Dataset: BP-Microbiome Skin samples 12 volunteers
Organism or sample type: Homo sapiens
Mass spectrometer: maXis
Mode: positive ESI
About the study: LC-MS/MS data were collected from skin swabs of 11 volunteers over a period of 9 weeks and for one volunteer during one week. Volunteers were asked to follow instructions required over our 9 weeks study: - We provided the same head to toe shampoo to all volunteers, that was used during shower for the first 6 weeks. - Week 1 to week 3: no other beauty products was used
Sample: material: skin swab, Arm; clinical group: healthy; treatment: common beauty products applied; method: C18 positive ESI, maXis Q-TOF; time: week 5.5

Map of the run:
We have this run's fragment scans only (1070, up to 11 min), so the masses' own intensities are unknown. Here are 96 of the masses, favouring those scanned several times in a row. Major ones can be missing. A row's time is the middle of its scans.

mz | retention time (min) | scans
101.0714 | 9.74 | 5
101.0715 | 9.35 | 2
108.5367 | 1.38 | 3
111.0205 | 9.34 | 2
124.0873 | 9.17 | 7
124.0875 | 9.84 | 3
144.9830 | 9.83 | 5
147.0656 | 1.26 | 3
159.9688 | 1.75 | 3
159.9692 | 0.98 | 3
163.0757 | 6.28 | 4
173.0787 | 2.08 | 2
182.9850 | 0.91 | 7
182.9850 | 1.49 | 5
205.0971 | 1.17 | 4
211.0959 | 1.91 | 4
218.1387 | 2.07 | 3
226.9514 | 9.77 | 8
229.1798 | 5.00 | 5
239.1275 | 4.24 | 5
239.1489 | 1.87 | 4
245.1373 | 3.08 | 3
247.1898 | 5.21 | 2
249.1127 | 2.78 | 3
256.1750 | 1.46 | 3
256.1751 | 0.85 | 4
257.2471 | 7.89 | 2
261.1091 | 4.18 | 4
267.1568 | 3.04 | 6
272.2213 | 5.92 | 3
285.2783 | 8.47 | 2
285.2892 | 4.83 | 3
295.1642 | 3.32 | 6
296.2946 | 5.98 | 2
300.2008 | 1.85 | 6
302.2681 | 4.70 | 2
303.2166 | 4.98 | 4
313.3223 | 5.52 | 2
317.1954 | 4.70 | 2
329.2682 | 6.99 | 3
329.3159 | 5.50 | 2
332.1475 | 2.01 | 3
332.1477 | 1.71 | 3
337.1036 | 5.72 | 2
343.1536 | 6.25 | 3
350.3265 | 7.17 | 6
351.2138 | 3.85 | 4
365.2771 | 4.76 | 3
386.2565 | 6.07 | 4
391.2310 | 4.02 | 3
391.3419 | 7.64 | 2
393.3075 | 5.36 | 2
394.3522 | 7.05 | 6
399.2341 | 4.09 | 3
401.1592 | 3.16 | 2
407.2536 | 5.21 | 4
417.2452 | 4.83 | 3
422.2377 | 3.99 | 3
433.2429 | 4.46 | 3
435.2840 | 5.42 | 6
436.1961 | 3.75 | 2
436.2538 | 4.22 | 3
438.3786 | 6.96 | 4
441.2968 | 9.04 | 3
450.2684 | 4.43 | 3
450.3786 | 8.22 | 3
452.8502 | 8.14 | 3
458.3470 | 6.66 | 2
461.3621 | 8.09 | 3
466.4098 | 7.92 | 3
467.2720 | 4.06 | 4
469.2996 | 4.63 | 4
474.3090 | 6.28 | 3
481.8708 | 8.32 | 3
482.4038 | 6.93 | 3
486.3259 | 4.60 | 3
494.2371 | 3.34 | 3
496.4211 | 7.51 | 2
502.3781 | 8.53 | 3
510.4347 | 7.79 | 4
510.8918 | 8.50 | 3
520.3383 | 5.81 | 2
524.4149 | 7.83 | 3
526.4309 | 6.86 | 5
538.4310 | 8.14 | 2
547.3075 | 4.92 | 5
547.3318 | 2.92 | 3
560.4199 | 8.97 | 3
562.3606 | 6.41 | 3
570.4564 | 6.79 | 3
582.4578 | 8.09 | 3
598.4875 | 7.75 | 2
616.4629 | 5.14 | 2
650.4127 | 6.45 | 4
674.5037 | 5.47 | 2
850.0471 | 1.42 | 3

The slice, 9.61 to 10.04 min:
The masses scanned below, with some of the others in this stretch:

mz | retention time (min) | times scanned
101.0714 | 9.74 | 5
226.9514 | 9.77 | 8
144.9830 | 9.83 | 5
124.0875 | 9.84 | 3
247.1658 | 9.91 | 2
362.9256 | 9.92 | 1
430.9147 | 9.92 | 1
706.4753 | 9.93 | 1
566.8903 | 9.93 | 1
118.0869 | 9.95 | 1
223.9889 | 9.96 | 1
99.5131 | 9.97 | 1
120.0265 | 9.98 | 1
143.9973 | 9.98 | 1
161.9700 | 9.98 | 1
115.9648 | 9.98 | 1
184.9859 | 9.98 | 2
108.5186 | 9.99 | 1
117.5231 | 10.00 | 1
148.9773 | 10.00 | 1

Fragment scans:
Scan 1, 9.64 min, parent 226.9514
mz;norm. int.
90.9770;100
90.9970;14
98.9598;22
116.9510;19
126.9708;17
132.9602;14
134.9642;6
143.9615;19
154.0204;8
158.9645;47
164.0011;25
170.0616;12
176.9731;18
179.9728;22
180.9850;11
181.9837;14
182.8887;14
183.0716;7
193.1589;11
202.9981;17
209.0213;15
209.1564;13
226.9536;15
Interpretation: Likely salt cluster ion. This scan alone may not settle the call. Estimated probability 0.95.

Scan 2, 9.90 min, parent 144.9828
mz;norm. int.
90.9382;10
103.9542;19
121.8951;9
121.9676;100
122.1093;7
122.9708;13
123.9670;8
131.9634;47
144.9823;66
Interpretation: Tentative composition C5H2N2NaS+. This scan alone may not settle the call. Much of the strong signal is not assigned to this ion.

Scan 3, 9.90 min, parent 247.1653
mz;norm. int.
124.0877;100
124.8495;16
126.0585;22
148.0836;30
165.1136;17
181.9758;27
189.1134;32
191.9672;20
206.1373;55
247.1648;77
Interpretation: Tentative composition C12H19N6+. This scan alone may not settle the call.

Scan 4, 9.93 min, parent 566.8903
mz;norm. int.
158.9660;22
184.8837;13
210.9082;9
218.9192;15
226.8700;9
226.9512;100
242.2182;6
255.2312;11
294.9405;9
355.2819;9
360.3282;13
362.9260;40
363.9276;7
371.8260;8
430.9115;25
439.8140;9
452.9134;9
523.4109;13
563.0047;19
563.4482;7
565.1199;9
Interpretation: Likely salt cluster ion. Estimated probability 0.80.

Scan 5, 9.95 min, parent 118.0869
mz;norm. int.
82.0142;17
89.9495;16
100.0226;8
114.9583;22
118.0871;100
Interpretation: Tentative composition C5H12NO2+. This scan alone may not settle the call.

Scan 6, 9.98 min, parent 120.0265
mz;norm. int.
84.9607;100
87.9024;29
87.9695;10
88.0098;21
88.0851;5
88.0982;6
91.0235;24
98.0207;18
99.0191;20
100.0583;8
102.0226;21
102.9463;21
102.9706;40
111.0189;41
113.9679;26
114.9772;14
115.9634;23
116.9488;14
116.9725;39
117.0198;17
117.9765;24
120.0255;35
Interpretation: Likely inorganic or metal-containing ion. This scan alone may not settle the call. Estimated probability 0.77.

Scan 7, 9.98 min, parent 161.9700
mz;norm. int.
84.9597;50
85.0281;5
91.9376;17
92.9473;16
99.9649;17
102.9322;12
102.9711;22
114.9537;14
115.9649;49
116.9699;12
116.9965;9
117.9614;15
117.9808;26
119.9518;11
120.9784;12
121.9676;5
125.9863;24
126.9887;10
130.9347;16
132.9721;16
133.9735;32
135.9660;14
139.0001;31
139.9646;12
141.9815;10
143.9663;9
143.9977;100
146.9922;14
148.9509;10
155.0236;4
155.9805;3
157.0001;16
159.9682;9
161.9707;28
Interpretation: Likely inorganic or metal-containing ion. This scan alone may not settle the call. Estimated probability 0.78.

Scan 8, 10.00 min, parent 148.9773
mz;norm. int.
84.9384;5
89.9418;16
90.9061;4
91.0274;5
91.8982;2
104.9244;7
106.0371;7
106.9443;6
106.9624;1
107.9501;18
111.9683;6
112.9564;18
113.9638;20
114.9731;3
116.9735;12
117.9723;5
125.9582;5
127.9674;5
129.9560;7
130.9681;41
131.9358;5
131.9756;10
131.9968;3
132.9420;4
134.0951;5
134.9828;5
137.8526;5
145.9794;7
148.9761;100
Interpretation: Likely inorganic or metal-containing ion. Estimated probability 0.80.

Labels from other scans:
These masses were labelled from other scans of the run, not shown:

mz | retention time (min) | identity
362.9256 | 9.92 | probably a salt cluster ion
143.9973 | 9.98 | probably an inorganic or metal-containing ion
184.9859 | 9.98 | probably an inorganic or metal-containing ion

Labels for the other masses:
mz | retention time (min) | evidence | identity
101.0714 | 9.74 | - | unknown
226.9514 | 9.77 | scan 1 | probably a salt cluster ion
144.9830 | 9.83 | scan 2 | tentatively C5H2N2NaS+ (the spectrum may be mixed)
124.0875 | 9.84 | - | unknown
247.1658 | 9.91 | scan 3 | tentatively C12H19N6+
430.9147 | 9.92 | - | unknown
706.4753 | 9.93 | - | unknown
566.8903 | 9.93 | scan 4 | probably a salt cluster ion
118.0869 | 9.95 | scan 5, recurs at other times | tentatively C5H12NO2+ (perhaps background, or a peak's tail)
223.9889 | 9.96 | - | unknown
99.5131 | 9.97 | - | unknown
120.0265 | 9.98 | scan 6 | probably an inorganic or metal-containing ion
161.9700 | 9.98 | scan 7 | probably an inorganic or metal-containing ion
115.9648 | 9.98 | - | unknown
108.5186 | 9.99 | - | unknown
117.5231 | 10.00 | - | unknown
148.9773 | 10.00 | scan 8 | probably an inorganic or metal-containing ion